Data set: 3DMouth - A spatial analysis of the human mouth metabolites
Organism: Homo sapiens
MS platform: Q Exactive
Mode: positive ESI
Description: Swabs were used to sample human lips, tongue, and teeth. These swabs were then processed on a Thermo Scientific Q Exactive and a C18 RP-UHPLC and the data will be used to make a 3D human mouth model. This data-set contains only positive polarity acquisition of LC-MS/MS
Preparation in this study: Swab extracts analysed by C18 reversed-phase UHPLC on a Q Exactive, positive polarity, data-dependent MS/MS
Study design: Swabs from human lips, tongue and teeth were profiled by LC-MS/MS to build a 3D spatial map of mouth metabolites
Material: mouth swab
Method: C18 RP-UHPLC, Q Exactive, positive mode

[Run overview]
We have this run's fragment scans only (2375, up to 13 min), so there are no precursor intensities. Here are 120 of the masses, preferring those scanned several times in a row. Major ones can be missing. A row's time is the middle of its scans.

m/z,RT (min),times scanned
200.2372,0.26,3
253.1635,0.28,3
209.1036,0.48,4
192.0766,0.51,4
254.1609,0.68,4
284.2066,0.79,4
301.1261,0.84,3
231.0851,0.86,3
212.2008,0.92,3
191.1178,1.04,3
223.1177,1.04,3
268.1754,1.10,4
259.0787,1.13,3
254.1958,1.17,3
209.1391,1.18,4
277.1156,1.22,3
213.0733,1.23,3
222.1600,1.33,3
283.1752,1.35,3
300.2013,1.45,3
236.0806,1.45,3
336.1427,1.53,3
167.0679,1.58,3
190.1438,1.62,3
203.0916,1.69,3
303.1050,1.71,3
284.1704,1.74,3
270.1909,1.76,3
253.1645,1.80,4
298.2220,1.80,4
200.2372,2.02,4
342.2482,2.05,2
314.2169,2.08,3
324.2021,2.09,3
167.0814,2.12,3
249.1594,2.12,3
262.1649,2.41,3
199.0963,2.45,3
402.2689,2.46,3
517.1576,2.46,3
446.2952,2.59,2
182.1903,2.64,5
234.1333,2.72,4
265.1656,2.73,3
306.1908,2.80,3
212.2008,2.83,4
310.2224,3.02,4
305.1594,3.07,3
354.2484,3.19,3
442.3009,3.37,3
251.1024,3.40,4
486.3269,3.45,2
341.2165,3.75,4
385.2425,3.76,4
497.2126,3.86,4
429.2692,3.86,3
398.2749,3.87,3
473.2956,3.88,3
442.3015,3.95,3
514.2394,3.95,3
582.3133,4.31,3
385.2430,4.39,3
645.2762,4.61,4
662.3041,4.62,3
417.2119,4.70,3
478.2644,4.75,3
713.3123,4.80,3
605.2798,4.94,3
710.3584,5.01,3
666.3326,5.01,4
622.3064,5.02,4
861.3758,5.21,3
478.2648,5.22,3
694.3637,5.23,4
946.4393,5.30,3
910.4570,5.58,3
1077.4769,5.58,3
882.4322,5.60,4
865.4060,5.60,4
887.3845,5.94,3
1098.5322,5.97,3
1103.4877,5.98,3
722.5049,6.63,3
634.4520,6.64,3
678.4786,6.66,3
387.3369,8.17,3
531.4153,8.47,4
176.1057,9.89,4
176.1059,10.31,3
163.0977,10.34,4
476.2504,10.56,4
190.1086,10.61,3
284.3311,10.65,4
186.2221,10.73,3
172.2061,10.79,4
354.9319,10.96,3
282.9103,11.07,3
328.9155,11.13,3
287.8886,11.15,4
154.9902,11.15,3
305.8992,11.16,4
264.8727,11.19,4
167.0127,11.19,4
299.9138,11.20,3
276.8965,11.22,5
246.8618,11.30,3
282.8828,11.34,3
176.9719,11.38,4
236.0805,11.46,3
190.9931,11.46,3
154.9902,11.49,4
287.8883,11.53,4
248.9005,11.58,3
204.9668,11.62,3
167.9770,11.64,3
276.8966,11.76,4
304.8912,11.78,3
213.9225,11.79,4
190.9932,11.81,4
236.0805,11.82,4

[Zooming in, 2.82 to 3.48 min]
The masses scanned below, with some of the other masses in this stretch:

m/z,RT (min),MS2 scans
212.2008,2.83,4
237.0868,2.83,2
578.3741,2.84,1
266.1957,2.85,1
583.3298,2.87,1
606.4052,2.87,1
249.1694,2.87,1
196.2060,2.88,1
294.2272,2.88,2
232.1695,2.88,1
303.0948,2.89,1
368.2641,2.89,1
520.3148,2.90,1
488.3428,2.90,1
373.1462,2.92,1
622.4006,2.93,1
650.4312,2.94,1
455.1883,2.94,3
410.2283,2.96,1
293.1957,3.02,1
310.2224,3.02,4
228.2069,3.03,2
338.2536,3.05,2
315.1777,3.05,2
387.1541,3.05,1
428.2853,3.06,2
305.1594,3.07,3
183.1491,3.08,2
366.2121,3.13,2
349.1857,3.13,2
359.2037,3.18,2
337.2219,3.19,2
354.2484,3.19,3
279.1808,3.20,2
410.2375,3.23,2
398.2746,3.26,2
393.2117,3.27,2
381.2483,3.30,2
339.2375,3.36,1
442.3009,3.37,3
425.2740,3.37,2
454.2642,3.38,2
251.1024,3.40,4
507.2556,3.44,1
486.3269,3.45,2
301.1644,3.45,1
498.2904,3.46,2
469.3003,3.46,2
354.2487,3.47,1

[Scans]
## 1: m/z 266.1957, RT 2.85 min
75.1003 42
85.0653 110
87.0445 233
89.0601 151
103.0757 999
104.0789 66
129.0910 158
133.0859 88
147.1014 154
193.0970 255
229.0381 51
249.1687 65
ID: Ion formula probably C12H28NO5+.
Peak assignments:
85.0653 = C5H9O+
87.0445 = C4H7O2+
89.0601 = C4H9O2+
103.0757 = C5H11O2+
129.0910 = C7H13O2+
147.1014 = C7H15O3+
249.1687 = C12H25O5+ (NH3 lost)
Chance of each structure for C12H24O5 [M+NH4]+:
3-[2-[2-[2-(2-methoxyethoxy)ethoxy]ethoxy]ethoxy]prop-1-ene, C=CCOCCOCCOCCOCCOC: 0.28
not listed: 0.72

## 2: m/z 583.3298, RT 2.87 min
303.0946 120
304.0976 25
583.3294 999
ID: Tentatively COCCOCCOCCOCCOCCOCCOCCOCCOCCOCCOCCOCCO (C25H52O13, [M+Na]+). Likely class: Organooxygen compounds. This ion alone may not settle the call.
Peak assignments:
303.0946 = C9H19O11+
583.3294 = precursor

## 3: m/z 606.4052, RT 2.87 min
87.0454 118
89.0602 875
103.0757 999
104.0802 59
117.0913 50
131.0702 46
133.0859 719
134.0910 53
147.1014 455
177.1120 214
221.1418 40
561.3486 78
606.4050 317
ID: C27H60NO13+; most likely C27H56O13 as [M+NH4]+. No structure assigned. Likely class: Organooxygen compounds.
Peak assignments:
87.0454 = C4H7O2+
89.0602 = C4H9O2+
103.0757 = C5H11O2+
117.0913 = C6H13O2+
131.0702 = C6H11O3+
147.1014 = C7H15O3+
177.1120 = C8H17O4+
561.3486 = C25H53O13+ (C2H7N lost)
606.4050 = precursor
Chance of each structure for C27H56O13 [M+NH4]+:
CCOCCOCCOCCOCCOCCOCCOCCOCCOCCOCCOCCOCCOC: 0.40
CCCOCCOCCOCCOCCOCCOCCOCCOCCOCCOCCOCCOCCO: 0.06
not listed: 0.54

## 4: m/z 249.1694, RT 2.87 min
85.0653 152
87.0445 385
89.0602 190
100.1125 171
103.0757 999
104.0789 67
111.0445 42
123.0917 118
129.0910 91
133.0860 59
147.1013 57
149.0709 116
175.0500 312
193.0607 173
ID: C12H25O5+; most likely C12H24O5 as [M+H]+. No structure assigned.
Peak assignments:
85.0653 = C5H9O+
87.0445 = C4H7O2+
89.0602 = C4H9O2+
103.0757 = C5H11O2+
111.0445 = C6H7O2+
129.0910 = C7H13O2+
147.1013 = C7H15O3+

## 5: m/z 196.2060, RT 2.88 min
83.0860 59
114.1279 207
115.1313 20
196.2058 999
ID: [M+H]+ of C13H25N, probably N,N-Dicyclohexylmethylamine, CN(C1CCCCC1)C1CCCCC1. Likely class: Organonitrogen compounds.
Peak assignments:
83.0860 = C6H11+ (*C1CCCCC1)
114.1279 = C7H16N+ (*N(C)C1CCCCC1)
196.2058 = precursor
Chance of each structure for C13H25N [M+H]+:
N,N-Dicyclohexylmethylamine, CN(C1CCCCC1)C1CCCCC1: 0.88
N-hept-6-enylcyclohexanamine, C=CCCCCCNC1CCCCC1: 0.05
not listed: 0.07

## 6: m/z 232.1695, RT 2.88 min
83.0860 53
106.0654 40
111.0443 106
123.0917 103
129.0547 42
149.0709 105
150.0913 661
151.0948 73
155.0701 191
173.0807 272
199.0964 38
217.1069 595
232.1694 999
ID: C15H22NO+; most likely C15H21NO as [M+H]+. No structure assigned.

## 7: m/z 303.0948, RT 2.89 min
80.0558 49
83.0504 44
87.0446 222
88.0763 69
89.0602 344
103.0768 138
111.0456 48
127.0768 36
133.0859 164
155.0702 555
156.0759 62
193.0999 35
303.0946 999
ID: Small ions: 89.0602 C4H9O2+, 88.0763 C4H10NO+, 87.0446 C4H7O2+.

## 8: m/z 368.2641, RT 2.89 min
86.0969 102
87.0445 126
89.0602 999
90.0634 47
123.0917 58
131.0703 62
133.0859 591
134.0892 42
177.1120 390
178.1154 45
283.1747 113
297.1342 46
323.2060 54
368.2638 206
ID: Ion formula probably C17H38NO7+. This ion alone may not settle the call.
Peak assignments:
86.0969 = C5H12N+
87.0445 = C4H7O2+
89.0602 = C4H9O2+
131.0703 = C6H11O3+
177.1120 = C8H17O4+
283.1747 = C12H27O7+ (C5H11N lost)
323.2060 = C15H31O7+ (C2H7N lost)
368.2638 = precursor

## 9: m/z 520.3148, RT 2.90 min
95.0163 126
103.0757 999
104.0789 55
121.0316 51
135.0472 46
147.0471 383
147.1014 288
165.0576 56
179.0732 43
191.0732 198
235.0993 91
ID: Ion formula probably C22H50NO10S+.
Peak assignments:
95.0163 = C2H7O2S+
103.0757 = C5H11O2+
121.0316 = C4H9O2S+
135.0472 = C5H11O2S+
147.0471 = C6H11O2S+
147.1014 = C7H15O3+
165.0576 = C6H13O3S+
179.0732 = C7H15O3S+
191.0732 = C8H15O3S+

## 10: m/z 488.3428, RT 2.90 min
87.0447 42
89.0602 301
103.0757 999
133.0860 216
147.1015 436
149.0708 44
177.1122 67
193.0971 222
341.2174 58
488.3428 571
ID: The ion is C22H50NO10+. Likely class: Organooxygen compounds. A better scan would help confirm this.
Peak assignments:
87.0447 = C4H7O2+
89.0602 = C4H9O2+
103.0757 = C5H11O2+
147.1015 = C7H15O3+
177.1122 = C8H17O4+
341.2174 = C15H33O8+
488.3428 = precursor

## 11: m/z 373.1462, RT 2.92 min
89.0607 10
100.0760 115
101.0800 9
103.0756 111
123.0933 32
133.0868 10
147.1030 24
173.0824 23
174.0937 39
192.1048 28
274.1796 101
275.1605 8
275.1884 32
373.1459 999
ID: Ion formula probably C15H26NaO9+. This ion alone may not settle the call.
Peak assignments:
89.0607 = C4H9O2+
103.0756 = C5H11O2+
147.1030 = C7H15O3+
173.0824 = C8H13O4+
373.1459 = precursor

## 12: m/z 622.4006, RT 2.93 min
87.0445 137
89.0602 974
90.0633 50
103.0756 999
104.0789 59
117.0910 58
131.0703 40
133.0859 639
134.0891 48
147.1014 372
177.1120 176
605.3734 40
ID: Tentatively COCCOCCOCCOCCOCCOCCOCCOCCOCCOCCOCCOCCOCCO (C27H56O14, [M+NH4]+). Likely class: Organooxygen compounds.
Peak assignments:
87.0445 = C4H7O2+
89.0602 = C4H9O2+
103.0756 = C5H11O2+
117.0910 = C6H13O2+
131.0703 = C6H11O3+
147.1014 = C7H15O3+
177.1120 = C8H17O4+
605.3734 = C27H57O14+ (NH3 lost)
Chance of each structure for C27H56O14 [M+NH4]+:
COCCOCCOCCOCCOCCOCCOCCOCCOCCOCCOCCOCCOCCO: 0.65
not listed: 0.35

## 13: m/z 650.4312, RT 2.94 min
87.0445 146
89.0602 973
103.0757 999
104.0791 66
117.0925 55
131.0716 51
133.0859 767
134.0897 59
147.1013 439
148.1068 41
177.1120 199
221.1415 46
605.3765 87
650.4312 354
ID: C29H64NO14+; most likely C29H60O14 as [M+NH4]+. No structure assigned. Likely class: Organooxygen compounds.
Peak assignments:
87.0445 = C4H7O2+
89.0602 = C4H9O2+
103.0757 = C5H11O2+
117.0925 = C6H13O2+
131.0716 = C6H11O3+
147.1013 = C7H15O3+
177.1120 = C8H17O4+
605.3765 = C27H57O14+ (C2H7N lost)
650.4312 = precursor

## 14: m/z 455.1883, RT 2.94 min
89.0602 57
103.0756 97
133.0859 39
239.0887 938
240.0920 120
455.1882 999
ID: Ion formula probably C20H32NaO10+.
Peak assignments:
89.0602 = C4H9O2+
103.0756 = C5H11O2+
455.1882 = precursor

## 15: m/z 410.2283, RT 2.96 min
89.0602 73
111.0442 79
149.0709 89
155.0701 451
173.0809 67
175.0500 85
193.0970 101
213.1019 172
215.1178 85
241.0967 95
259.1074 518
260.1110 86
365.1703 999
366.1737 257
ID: Ion formula probably C20H32N3O6+.
Peak assignments:
89.0602 = C4H9O2+
111.0442 = C6H7O2+
149.0709 = C8H9N2O+
173.0809 = C8H13O4+
175.0500 = C9H7N2O2+
193.0970 = C10H13N2O2+
213.1019 = C13H13N2O+
215.1178 = C13H15N2O+
365.1703 = C18H25N2O6+ (C2H7N lost)

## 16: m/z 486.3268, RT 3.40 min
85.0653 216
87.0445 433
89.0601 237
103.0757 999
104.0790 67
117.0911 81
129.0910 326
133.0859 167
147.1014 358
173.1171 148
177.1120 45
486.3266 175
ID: Tentatively C=CCOCCOCCOCCOCCOCCOCCOCCOCCOCCOC (C22H44O10, [M+NH4]+). Likely class: Organooxygen compounds.
Peak assignments:
85.0653 = C5H9O+
87.0445 = C4H7O2+
89.0601 = C4H9O2+
103.0757 = C5H11O2+
117.0911 = C6H13O2+
129.0910 = C7H13O2+
147.1014 = C7H15O3+
173.1171 = C9H17O3+
177.1120 = C8H17O4+
486.3266 = precursor
Chance of each structure for C22H44O10 [M+NH4]+:
C=CCOCCOCCOCCOCCOCCOCCOCCOCCOCCOC: 0.61
not listed: 0.39

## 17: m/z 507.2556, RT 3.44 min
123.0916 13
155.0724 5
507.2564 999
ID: Comes out with scan 16, and the two masses fit one molecule, C22H44O10, as [M+NH4]+ there and [M+K]+ here. So this ion is probably C22H44KO10+.

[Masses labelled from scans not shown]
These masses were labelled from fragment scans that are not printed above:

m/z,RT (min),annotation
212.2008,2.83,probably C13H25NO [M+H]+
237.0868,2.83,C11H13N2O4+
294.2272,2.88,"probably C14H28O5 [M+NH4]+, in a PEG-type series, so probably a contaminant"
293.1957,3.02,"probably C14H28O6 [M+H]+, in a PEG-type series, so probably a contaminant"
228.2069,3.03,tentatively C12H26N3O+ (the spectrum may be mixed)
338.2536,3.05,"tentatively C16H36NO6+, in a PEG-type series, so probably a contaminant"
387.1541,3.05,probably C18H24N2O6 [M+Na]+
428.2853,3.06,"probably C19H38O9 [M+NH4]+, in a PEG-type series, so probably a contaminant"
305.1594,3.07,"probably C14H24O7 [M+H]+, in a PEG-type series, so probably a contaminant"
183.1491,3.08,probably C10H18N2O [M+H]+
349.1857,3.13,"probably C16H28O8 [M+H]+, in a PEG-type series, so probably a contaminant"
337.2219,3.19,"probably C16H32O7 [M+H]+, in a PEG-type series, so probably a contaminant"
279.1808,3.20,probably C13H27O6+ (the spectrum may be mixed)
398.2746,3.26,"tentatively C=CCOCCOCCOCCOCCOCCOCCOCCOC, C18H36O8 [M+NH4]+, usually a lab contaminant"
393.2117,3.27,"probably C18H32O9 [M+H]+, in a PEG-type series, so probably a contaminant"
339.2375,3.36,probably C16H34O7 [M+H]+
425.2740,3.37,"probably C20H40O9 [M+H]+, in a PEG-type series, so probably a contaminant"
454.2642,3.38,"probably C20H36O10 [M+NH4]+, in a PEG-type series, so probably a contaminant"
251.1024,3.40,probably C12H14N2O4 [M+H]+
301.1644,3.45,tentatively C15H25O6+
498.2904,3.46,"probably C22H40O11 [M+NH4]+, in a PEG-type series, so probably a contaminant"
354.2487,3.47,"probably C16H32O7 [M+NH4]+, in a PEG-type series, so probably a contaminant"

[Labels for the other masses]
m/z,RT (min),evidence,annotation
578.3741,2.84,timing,"probably [M+NH4]+ of the molecule that gives 583.3298 (tentatively COCCOCCOCCOCCOCCOCCOCCOCCOCCOCCOCCOCCO), usually a lab contaminant"
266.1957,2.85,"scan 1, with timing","probably [M+NH4]+ of the molecule that gives 249.1694 (C12H24O5), in a PEG-type series, so probably a contaminant"
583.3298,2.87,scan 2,"tentatively COCCOCCOCCOCCOCCOCCOCCOCCOCCOCCOCCOCCO, C25H52O13 [M+Na]+, usually a lab contaminant"
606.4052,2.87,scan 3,probably C27H56O13 [M+NH4]+
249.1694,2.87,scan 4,"probably C12H24O5 [M+H]+, in a PEG-type series, so probably a contaminant"
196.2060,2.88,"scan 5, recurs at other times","likely N,N-Dicyclohexylmethylamine, C13H25N [M+H]+, usually a lab contaminant (perhaps background, or a peak's tail)"
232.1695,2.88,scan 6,probably C15H21NO [M+H]+
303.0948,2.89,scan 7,not assigned
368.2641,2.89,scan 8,tentatively C17H38NO7+
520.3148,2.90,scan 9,"tentatively C22H50NO10S+, in a PEG-type series, so probably a contaminant"
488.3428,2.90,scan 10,"probably C22H50NO10+, in a PEG-type series, so probably a contaminant"
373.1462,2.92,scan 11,tentatively C15H26NaO9+
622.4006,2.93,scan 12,"tentatively COCCOCCOCCOCCOCCOCCOCCOCCOCCOCCOCCOCCOCCO, C27H56O14 [M+NH4]+, usually a lab contaminant"
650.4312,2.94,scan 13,probably C29H60O14 [M+NH4]+
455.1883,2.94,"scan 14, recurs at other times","tentatively C20H32NaO10+ (perhaps background, or a peak's tail)"
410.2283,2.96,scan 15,tentatively C20H32N3O6+
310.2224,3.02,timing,"probably [M+NH4]+ of the molecule that gives 293.1957 (C14H28O6), in a PEG-type series, so probably a contaminant"
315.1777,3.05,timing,"probably [M+Na]+ of the molecule that gives 293.1957 (C14H28O6), in a PEG-type series, so probably a contaminant"
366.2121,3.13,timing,"probably [M+NH4]+ of the molecule that gives 349.1857 (C16H28O8), in a PEG-type series, so probably a contaminant"
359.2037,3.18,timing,"probably [M+Na]+ of the molecule that gives 337.2219 (C16H32O7), in a PEG-type series, so probably a contaminant"
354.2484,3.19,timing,"probably [M+NH4]+ of the molecule that gives 337.2219 (C16H32O7), in a PEG-type series, so probably a contaminant"
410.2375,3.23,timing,"probably [M+NH4]+ of the molecule that gives 393.2117 (C18H32O9), in a PEG-type series, so probably a contaminant"
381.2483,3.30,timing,"probably [M+H]+ of the molecule that gives 398.2746 (tentatively C=CCOCCOCCOCCOCCOCCOCCOCCOC), usually a lab contaminant"
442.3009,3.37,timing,"probably [M+NH4]+ of the molecule that gives 425.2740 (C20H40O9), in a PEG-type series, so probably a contaminant"
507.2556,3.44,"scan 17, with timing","probably [M+K]+ of the molecule that gives 486.3269 (tentatively C=CCOCCOCCOCCOCCOCCOCCOCCOCCOCCOC), usually a lab contaminant"
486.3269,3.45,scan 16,"tentatively C=CCOCCOCCOCCOCCOCCOCCOCCOCCOCCOC, C22H44O10 [M+NH4]+, usually a lab contaminant"
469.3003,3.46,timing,"probably [M+H]+ of the molecule that gives 486.3269 (tentatively C=CCOCCOCCOCCOCCOCCOCCOCCOCCOCCOC), usually a lab contaminant"

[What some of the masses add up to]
- At 2.87 min, 2 masses probably come from one molecule, tentatively COCCOCCOCCOCCOCCOCCOCCOCCOCCOCCOCCOCCO (C25H52O13), usually a lab contaminant: 583.3298 [M+Na]+ and 578.3741 [M+NH4]+.
- At 2.87 min, 2 masses probably come from one molecule, C12H24O5, in a PEG-type series, so probably a contaminant: 249.1694 [M+H]+ and 266.1957 [M+NH4]+.
- At 3.02 min, 3 masses probably come from one molecule, C14H28O6, in a PEG-type series, so probably a contaminant: 293.1957 [M+H]+, 315.1777 [M+Na]+ and 310.2224 [M+NH4]+.
- At 3.13 min, 2 masses probably come from one molecule, C16H28O8, in a PEG-type series, so probably a contaminant: 349.1857 [M+H]+ and 366.2121 [M+NH4]+.
- At 3.19 min, 3 masses probably come from one molecule, C16H32O7, in a PEG-type series, so probably a contaminant: 337.2219 [M+H]+, 359.2037 [M+Na]+ and 354.2484 [M+NH4]+.
- At 3.26 min, 2 masses probably come from one molecule, tentatively C=CCOCCOCCOCCOCCOCCOCCOCCOC (C18H36O8), usually a lab contaminant: 398.2746 [M+NH4]+ and 381.2483 [M+H]+.
- At 3.27 min, 2 masses probably come from one molecule, C18H32O9, in a PEG-type series, so probably a contaminant: 393.2117 [M+H]+ and 410.2375 [M+NH4]+.
- At 3.37 min, 2 masses probably come from one molecule, C20H40O9, in a PEG-type series, so probably a contaminant: 425.2740 [M+H]+ and 442.3009 [M+NH4]+.
- At 3.45 min, 3 masses probably come from one molecule, tentatively C=CCOCCOCCOCCOCCOCCOCCOCCOCCOCCOC (C22H44O10), usually a lab contaminant: 486.3269 [M+NH4]+, 469.3003 [M+H]+ and 507.2556 [M+K]+.